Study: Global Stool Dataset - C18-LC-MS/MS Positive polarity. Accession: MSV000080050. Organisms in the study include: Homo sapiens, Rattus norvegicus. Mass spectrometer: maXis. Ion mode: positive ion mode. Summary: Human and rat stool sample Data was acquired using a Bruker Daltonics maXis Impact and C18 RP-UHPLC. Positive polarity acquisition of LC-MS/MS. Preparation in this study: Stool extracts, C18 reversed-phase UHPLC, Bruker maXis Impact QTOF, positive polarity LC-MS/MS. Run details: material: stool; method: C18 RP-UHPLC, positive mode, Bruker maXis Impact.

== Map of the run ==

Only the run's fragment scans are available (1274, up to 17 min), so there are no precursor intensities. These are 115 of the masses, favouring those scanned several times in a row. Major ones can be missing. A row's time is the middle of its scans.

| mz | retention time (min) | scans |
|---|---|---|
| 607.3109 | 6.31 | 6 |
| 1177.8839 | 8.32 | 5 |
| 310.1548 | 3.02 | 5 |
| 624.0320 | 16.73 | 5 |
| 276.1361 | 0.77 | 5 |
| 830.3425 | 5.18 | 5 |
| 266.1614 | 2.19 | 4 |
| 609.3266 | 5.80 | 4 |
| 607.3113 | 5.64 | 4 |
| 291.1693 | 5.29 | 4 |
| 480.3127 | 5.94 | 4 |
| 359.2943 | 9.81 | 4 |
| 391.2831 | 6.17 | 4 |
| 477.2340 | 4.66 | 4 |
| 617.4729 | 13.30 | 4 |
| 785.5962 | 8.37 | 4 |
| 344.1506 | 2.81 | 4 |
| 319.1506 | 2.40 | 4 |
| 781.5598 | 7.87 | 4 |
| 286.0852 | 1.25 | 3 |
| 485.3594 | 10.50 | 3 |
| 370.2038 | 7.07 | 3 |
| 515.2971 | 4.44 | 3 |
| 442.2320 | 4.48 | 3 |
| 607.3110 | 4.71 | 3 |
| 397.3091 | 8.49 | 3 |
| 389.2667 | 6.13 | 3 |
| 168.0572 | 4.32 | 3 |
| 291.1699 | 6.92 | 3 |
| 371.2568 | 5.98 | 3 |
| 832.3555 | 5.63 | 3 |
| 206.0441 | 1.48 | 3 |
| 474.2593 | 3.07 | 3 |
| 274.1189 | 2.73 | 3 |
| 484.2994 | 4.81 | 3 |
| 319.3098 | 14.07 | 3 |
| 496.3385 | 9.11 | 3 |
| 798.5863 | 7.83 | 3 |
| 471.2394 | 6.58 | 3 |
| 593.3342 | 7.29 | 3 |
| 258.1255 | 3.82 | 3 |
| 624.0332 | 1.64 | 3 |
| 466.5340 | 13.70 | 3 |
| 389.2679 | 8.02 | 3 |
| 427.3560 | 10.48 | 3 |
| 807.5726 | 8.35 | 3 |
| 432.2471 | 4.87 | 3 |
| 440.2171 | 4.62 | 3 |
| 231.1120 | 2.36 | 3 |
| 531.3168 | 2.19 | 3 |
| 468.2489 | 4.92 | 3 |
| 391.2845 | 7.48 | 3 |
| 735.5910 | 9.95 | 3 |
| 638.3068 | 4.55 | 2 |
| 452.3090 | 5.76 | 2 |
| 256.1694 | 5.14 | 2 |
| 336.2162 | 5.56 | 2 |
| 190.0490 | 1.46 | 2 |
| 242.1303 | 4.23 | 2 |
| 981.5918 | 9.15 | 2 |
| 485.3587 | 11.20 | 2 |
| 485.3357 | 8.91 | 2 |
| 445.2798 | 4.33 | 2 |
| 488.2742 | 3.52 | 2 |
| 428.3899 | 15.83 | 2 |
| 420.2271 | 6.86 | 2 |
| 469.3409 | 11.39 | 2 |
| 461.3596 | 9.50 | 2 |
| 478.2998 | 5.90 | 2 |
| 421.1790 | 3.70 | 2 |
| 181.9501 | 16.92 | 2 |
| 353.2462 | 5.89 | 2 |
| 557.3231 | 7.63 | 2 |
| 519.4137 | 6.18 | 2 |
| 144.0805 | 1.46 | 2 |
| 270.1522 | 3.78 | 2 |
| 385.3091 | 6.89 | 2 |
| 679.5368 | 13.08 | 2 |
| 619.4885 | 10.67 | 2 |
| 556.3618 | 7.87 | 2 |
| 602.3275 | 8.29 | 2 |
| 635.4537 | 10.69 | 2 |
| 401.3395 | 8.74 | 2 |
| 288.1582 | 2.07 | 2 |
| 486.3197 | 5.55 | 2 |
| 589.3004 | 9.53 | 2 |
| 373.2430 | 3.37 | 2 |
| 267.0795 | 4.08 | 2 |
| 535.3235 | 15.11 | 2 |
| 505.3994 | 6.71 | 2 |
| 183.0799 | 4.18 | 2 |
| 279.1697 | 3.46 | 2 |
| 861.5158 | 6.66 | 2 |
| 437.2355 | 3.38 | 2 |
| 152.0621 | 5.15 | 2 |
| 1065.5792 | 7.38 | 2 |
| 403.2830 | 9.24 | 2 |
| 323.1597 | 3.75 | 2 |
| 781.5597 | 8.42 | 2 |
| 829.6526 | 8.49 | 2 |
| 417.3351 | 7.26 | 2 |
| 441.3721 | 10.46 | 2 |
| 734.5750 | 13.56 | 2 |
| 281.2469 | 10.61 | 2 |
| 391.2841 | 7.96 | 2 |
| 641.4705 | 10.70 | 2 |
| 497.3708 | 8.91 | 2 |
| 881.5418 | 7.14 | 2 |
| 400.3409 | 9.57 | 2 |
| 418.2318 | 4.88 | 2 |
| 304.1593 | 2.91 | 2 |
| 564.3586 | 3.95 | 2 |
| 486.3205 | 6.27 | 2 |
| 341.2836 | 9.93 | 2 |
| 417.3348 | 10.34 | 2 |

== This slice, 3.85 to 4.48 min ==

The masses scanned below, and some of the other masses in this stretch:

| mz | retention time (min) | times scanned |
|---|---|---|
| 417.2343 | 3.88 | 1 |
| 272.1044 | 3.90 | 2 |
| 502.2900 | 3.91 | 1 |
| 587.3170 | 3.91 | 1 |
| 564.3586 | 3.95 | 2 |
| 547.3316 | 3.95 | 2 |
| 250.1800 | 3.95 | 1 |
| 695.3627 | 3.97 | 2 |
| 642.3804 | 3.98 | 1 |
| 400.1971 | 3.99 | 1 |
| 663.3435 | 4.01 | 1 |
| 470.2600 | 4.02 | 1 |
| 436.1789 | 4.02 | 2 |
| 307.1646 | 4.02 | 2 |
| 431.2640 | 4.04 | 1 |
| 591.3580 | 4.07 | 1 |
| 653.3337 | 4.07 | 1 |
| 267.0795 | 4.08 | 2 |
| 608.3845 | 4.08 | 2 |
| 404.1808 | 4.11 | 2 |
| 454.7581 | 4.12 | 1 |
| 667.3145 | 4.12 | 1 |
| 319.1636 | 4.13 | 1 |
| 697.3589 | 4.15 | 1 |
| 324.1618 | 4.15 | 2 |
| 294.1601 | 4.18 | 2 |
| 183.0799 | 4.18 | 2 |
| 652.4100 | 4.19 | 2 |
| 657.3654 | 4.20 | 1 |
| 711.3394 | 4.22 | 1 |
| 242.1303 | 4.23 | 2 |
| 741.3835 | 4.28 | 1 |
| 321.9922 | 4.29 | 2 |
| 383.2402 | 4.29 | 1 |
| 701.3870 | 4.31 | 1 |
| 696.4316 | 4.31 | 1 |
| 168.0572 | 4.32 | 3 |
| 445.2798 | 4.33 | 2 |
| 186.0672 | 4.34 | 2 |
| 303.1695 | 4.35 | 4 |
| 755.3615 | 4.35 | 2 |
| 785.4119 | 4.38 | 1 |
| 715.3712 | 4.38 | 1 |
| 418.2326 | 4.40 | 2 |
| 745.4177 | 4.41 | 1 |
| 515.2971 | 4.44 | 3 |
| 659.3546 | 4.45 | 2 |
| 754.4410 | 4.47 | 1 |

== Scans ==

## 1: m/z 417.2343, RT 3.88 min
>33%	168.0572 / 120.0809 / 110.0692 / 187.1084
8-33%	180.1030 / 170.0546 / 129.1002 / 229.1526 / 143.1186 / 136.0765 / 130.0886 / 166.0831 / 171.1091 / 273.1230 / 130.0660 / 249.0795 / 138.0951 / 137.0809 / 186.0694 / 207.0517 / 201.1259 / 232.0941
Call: Small ions: 170.0546 C6H8N3O3+, 120.0809 C8H10N+. Often a marker: 120.0809 (phenylalanine immonium); isomers are possible. No confident formula. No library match.

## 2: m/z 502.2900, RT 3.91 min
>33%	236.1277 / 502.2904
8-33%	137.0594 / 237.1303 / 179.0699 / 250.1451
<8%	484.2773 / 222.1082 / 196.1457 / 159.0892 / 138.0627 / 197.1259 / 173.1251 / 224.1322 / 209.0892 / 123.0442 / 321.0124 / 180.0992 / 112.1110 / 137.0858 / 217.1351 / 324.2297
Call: C27H40N3O6+; most likely C27H39N3O6 as [M+H]+. No structure assigned. Class: Phenols.
Ranked candidates for C27H39N3O6 [M+H]+: COc1cc(CCC(=O)NCCCCNCCCNC(=O)CCc2ccc(O)c(OC)c2)ccc1O (in silico) (0.20); COc1ccc(CCC(=O)NCCCCNCCCNC(=O)CCc2ccc(OC)c(O)c2)cc1O (in silico) (0.04); something else (0.76)
Assigned peaks: 484.2773 C27H38N3O5+; 236.1277 C13H18NO3+; 222.1082 C7H16N3O5+; 179.0699 C10H11O3+; 137.0594 C8H9O2+; 123.0442 C7H7O2+

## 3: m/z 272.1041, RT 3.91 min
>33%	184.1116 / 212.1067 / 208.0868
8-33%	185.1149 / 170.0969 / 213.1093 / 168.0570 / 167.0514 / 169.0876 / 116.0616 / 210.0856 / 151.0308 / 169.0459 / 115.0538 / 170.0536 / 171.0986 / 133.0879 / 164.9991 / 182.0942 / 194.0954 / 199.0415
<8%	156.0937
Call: C13H19ClNO3+; most likely C13H18ClNO3 as [M+H]+. No structure assigned. This scan alone may not settle the call.
Ranked candidates for C13H18ClNO3 [M+H]+: CC(NC(C)(C)C(=O)O)C(O)c1cccc(Cl)c1 (in silico) (0.08); CCC(NC(C)C(O)c1ccc(Cl)cc1)C(=O)O (0.06); something else (0.86)
Assigned peaks: 208.0868 C12H15ClN+; 184.1116 C13H14N+; 169.0876 C12H11N+•; 168.0570 C9H11ClN+; 151.0308 C9H8Cl+; 116.0616 C9H8+•; 115.0538 C9H7+

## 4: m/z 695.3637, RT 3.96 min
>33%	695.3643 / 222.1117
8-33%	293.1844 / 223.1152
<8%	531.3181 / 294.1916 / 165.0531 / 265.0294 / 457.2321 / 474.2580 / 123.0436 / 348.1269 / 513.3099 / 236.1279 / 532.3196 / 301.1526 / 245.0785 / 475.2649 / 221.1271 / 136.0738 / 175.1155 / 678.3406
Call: C37H51N4O9+; most likely C37H50N4O9 as [M+H]+. No structure assigned. Class: Phenols.
Ranked candidates for C37H50N4O9 [M+H]+: NCCCN(CCCCN(CCCNC(=O)CCc1ccc(O)c(O)c1)C(=O)CCc1ccc(O)c(O)c1)C(=O)CCc1ccc(O)c(O)c1 (0.19); O=C(CCc1ccc(O)c(O)c1)NCCCNCCCCN(CCCNC(=O)CCc1ccc(O)c(O)c1)C(=O)CCc1ccc(O)c(O)c1 (in silico) (0.19); something else (0.62)
Assigned peaks: 695.3643 precursor; 513.3099 C33H41N2O3+; 474.2580 C25H36N3O6+; 457.2321 C25H33N2O6+; 348.1269 C14H22NO9+; 301.1526 C17H21N2O3+; 294.1916 C13H28NO6+; 293.1844 C16H25N2O3+; 265.0294 C7H9N2O9+; 236.1279 C13H18NO3+; 222.1117 C12H16NO3+; 221.1271 C12H17N2O2+; 165.0531 C9H9O3+; 123.0436 C7H7O2+

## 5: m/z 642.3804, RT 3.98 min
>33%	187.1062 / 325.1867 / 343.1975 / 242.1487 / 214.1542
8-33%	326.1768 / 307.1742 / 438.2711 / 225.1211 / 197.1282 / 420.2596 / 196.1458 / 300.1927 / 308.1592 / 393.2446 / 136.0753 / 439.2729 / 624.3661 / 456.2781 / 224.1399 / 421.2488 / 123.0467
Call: C29H52N7O9+; most likely C29H51N7O9 as [M+H]+. No structure assigned.
Assigned peaks: 624.3661 C29H50N7O8+; 439.2729 C18H39N4O8+; 421.2488 C26H33N2O3+; 326.1768 C9H24N7O6+; 325.1867 C15H25N4O4+; 242.1487 C11H20N3O3+; 214.1542 C10H20N3O2+; 197.1282 C10H17N2O2+; 187.1062 C8H15N2O3+; 136.0753 C8H10NO+

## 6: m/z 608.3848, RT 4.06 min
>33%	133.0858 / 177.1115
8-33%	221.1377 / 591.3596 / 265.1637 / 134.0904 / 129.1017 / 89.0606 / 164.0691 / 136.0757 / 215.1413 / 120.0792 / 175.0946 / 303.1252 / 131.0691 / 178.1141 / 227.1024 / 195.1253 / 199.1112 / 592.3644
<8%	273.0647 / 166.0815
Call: C26H54O14, seen as [M+NH4]+; assigned to HO-PEG13-OH, OCCOCCOCCOCCOCCOCCOCCOCCOCCOCCOCCOCCOCCO.
Ranked candidates for C26H54O14 [M+NH4]+: HO-PEG13-OH, OCCOCCOCCOCCOCCOCCOCCOCCOCCOCCOCCOCCOCCO (0.92); something else (0.08)
Assigned peaks: 591.3596 C26H55O14+; 265.1637 C12H25O6+ (piece *CCOCCOCCOCCOCCOCCO); 221.1377 C10H21O5+ (piece *CCOCCOCCOCCOCCO); 215.1413 C15H19O+; 199.1112 C14H15O+; 177.1115 C8H17O4+ (piece *CCOCCOCCOCCO); 164.0691 C9H10NO2+; 133.0858 C6H13O3+ (piece *CCOCCOCCO); 131.0691 C6H11O3+

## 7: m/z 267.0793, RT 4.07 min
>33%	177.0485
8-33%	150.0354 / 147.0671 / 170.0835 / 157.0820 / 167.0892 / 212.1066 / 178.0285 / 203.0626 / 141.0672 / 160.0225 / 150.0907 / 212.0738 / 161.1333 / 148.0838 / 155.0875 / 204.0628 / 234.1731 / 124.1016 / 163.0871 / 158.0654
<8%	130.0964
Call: Best ion formula, uncertain: C12H15N2O3S+.
Ranked candidates for C12H14N2O3S [M+H]+: CCOC(=O)C1=C(C)NC(=O)NC1c1cccs1 (0.15); something else (0.85)
Assigned peaks: 212.0738 C10H14NO2S+; 203.0626 C11H11N2S+; 177.0485 C9H9N2S+; 170.0835 C11H10N2+•; 167.0892 C10H15S+; 155.0875 C9H15S+; 150.0907 C9H12NO+; 147.0671 C9H9NO+•

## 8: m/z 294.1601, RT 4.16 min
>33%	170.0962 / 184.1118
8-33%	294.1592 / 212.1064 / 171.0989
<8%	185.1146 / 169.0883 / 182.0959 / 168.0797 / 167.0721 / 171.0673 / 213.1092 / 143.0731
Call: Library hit: ondansetron; C18H19N3O; [M+H]+; Cc1nccn1CC1CCc2c(c3ccccc3n2C)C1=O.
Assigned peaks: 294.1592 precursor; 212.1064 C14H14NO+ (piece *CC1CCc2c(c3ccccc3n2C)C1=O); 184.1118 C13H14N+; 182.0959 C13H12N+; 170.0962 C12H12N+; 168.0797 C12H10N+

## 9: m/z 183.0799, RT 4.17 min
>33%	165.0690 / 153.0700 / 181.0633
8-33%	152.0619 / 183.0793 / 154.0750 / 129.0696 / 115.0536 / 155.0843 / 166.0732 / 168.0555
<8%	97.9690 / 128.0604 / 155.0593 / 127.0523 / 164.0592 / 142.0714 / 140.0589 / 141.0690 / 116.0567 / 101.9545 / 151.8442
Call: Composition C13H11O+; not identified further.
Assigned peaks: 183.0793 precursor; 165.0690 C13H9+; 155.0843 C12H11+; 153.0700 C12H9+; 152.0619 C12H8+•; 141.0690 C11H9+; 129.0696 C10H9+; 115.0536 C9H7+

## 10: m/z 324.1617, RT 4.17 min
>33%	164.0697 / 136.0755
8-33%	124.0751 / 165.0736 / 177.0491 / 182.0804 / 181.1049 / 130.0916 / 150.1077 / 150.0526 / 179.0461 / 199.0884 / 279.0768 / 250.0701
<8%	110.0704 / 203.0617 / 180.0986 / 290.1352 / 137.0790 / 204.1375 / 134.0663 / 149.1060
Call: Small ions: 136.0755 C8H10NO+, 110.0704 C5H8N3+. Often a marker: 136.0755 (tyrosine immonium); isomers are possible. No confident formula. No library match.

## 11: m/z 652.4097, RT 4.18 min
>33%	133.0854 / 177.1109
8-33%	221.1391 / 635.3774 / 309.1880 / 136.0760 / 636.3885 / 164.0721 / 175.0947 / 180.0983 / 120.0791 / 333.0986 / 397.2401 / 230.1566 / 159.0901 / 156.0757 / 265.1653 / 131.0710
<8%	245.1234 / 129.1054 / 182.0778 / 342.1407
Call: Composition C28H62NO15+; not identified further. Class: Organooxygen compounds.
Assigned peaks: 309.1880 C14H29O7+; 221.1391 C13H19NO2+•; 177.1109 C8H17O4+; 175.0947 C8H15O4+; 133.0854 C6H13O3+

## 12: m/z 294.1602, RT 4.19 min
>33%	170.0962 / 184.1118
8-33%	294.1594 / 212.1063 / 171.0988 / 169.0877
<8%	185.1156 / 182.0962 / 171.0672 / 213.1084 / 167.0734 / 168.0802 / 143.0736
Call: [M+H]+ of ondansetron (C18H19N3O); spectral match. Cc1nccn1CC1CCc2c(c3ccccc3n2C)C1=O. Compound class: Organoheterocyclic compounds / Indoles and derivatives.
Assigned peaks: 294.1594 precursor; 212.1063 C14H14NO+ (piece *CC1CCc2c(c3ccccc3n2C)C1=O); 184.1118 C13H14N+; 182.0962 C13H12N+; 170.0962 C12H12N+; 168.0802 C12H10N+

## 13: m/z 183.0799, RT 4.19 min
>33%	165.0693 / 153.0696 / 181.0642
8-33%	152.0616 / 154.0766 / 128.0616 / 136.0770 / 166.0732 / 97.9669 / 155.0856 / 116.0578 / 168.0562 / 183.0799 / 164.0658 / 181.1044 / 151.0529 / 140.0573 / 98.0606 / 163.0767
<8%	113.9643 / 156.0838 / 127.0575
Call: Composition C13H11O+; not identified further.
Assigned peaks: 183.0799 precursor; 168.0562 C12H8O+•; 165.0693 C13H9+; 155.0856 C12H11+; 154.0766 C12H10+•; 153.0696 C12H9+; 152.0616 C12H8+•; 151.0529 C12H7+; 128.0616 C10H8+•

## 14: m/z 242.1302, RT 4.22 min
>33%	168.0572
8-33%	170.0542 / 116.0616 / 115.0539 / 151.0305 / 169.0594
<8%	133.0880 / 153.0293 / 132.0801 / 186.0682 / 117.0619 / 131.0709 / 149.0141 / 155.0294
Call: C13H20ClNO, seen as [M+H]+; assigned to threo-Dihydrobupropion, CC(NC(C)(C)C)C(O)c1cccc(Cl)c1. Class: Benzene and substituted derivatives.
Ranked candidates for C13H20ClNO [M+H]+: threo-Dihydrobupropion, CC(NC(C)(C)C)C(O)c1cccc(Cl)c1 (0.92); something else (0.08)
Assigned peaks: 186.0682 C9H13ClNO+ (piece *NC(C)C(O)c1cccc(Cl)c1); 168.0572 C9H11ClN+; 132.0801 C9H10N+; 116.0616 C9H8+•; 115.0539 C9H7+

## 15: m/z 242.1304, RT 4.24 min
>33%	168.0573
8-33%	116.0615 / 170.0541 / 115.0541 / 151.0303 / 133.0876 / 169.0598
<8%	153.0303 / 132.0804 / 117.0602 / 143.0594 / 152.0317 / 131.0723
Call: C13H20ClNO, seen as [M+H]+; assigned to threo-Dihydrobupropion, CC(NC(C)(C)C)C(O)c1cccc(Cl)c1. Class: Benzene and substituted derivatives.
Ranked candidates for C13H20ClNO [M+H]+: threo-Dihydrobupropion, CC(NC(C)(C)C)C(O)c1cccc(Cl)c1 (0.96); something else (0.04)
Assigned peaks: 168.0573 C9H11ClN+; 132.0804 C9H10N+; 116.0615 C9H8+•; 115.0541 C9H7+

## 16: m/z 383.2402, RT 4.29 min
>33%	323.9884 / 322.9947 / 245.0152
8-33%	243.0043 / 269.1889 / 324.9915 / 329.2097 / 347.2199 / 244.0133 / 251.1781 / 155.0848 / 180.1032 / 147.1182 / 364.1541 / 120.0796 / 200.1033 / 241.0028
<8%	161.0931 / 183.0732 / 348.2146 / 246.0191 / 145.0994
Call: Mass differences fit 2 H2O to 347.2199, 3 H2O to 329.2097. Small ions: 155.0848 C12H11+, 120.0796 C8H10N+. No confident formula. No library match.

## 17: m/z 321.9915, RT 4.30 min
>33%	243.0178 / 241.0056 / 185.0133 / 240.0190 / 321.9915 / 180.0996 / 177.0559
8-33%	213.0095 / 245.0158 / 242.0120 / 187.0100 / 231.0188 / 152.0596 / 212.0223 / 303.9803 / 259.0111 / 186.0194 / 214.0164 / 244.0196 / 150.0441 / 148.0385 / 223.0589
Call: C14H9ClNO4S+; most likely C14H8ClNO4S as [M+H]+. No structure assigned.

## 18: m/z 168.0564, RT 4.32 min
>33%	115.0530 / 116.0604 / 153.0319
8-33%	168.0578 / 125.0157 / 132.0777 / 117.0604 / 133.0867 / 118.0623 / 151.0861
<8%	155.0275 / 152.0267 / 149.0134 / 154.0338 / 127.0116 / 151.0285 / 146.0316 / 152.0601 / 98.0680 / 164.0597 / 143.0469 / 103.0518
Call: Best ion formula, uncertain: C9H11ClN+. Another ion of the same compound would help confirm this. Much of the strong signal is not assigned to this ion.

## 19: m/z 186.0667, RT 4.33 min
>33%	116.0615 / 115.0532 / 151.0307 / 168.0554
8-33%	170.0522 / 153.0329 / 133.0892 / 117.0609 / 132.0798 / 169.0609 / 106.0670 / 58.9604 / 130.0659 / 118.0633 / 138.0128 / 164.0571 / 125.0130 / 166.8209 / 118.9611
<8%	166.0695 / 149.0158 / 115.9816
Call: C9H13ClNO+; most likely C9H12ClNO as [M+H]+. No structure assigned.

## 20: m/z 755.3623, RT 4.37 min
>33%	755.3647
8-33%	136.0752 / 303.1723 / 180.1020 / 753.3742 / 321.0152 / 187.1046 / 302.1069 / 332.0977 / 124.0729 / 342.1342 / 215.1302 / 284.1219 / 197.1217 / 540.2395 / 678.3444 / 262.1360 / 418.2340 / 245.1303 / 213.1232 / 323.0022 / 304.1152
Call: Formula only (level 4): C41H45F3N8O3, [M+H]+.
Assigned peaks: 755.3647 precursor; 213.1232 C10H17N2O3+; 136.0752 C8H10NO+; 124.0729 C5H8N4+•

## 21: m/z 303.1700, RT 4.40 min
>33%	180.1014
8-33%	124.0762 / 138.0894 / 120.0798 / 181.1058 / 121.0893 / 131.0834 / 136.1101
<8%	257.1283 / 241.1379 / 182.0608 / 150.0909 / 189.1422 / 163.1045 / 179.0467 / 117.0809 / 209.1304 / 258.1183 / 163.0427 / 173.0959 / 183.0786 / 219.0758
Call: Best ion formula, uncertain: C17H23N2O3+.
Assigned peaks: 257.1283 C15H17N2O2+; 219.0758 C11H11N2O3+; 209.1304 C16H17+; 183.0786 C13H11O+; 180.1014 C10H14NO2+; 173.0959 C12H13O+; 150.0909 C9H12NO+; 124.0762 C7H10NO+; 120.0798 C8H10N+

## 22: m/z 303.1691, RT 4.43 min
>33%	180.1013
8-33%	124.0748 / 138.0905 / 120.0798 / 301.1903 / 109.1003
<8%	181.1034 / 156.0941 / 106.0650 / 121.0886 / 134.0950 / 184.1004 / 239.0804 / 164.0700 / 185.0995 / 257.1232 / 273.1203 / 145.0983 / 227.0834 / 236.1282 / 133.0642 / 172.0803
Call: Best ion formula, uncertain: C17H23N2O3+.
Assigned peaks: 236.1282 C13H18NO3+; 180.1013 C10H14NO2+; 164.0700 C9H10NO2+; 138.0905 C8H12NO+; 134.0950 C9H12N+; 133.0642 C9H9O+; 124.0748 C7H10NO+; 120.0798 C8H10N+; 109.1003 C8H13+; 106.0650 C7H8N+

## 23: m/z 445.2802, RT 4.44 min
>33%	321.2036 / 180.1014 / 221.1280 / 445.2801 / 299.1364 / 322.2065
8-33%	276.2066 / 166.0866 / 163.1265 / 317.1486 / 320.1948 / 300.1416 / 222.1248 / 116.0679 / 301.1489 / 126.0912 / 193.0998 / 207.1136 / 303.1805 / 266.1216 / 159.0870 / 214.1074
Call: Small ions: 166.0866 C9H12NO2+, 126.0912 C7H12NO+. No confident formula. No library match.

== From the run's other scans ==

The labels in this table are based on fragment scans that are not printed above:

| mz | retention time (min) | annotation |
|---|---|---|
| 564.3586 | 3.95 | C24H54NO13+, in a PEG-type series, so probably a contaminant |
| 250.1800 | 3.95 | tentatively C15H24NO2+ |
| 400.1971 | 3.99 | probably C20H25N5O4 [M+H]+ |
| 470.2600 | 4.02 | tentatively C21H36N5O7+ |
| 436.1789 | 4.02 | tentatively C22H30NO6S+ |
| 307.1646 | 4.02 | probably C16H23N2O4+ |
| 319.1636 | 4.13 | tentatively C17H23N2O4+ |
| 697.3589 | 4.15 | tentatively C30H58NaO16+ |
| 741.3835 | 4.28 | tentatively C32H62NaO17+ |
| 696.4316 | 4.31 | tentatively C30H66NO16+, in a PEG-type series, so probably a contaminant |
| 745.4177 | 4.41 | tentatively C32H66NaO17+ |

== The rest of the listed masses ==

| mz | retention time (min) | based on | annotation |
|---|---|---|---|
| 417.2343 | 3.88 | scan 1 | unassigned |
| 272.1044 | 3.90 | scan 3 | probably C13H18ClNO3 [M+H]+ |
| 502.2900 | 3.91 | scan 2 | probably C27H39N3O6 [M+H]+ |
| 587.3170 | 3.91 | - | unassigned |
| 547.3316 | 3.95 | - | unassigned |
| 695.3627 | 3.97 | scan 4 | probably C37H50N4O9 [M+H]+ |
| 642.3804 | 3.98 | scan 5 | probably C29H51N7O9 [M+H]+ |
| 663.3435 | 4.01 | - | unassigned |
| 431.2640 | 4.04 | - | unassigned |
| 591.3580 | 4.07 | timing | probably [M+H]+ of the molecule that gives 608.3845 (HO-PEG13-OH), usually a lab contaminant |
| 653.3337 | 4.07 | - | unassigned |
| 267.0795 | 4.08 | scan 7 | tentatively C12H15N2O3S+ |
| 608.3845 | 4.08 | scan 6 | HO-PEG13-OH, C26H54O14 [M+NH4]+, usually a lab contaminant |
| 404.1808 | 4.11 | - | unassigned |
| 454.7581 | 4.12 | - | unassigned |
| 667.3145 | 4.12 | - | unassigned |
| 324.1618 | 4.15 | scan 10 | unassigned |
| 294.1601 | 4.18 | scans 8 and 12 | putatively ondansetron, C18H19N3O [M+H]+ |
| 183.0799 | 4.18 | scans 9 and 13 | C13H11O+ |
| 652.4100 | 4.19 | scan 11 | C28H62NO15+, in a PEG-type series, so probably a contaminant |
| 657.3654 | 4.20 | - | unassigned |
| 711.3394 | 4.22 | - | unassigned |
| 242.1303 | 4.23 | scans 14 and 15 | threo-Dihydrobupropion, C13H20ClNO [M+H]+ |
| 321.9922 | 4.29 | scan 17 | probably C14H8ClNO4S [M+H]+ |
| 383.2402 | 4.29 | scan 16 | unassigned |
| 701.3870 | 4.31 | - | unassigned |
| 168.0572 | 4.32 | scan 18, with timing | probably [M+H-H2O]+ of the molecule that gives 186.0672 (C9H12ClNO) |
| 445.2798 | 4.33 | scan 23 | unassigned |
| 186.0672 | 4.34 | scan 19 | probably C9H12ClNO [M+H]+ |
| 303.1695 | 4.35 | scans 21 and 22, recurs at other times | tentatively C17H23N2O3+ (perhaps background, or a peak's tail) |
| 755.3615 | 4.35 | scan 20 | probably C41H45F3N8O3 [M+H]+ |
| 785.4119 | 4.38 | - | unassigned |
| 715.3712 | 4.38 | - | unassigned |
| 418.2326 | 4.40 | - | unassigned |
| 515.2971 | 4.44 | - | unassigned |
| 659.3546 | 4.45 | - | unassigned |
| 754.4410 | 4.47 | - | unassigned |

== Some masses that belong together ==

- At 4.08 min, 2 masses probably come from one molecule, HO-PEG13-OH (C26H54O14), usually a lab contaminant: 608.3845 [M+NH4]+ and 591.3580 [M+H]+.
- At 4.34 min, 2 masses probably come from one molecule, C9H12ClNO: 186.0672 [M+H]+ and 168.0572 [M+H-H2O]+.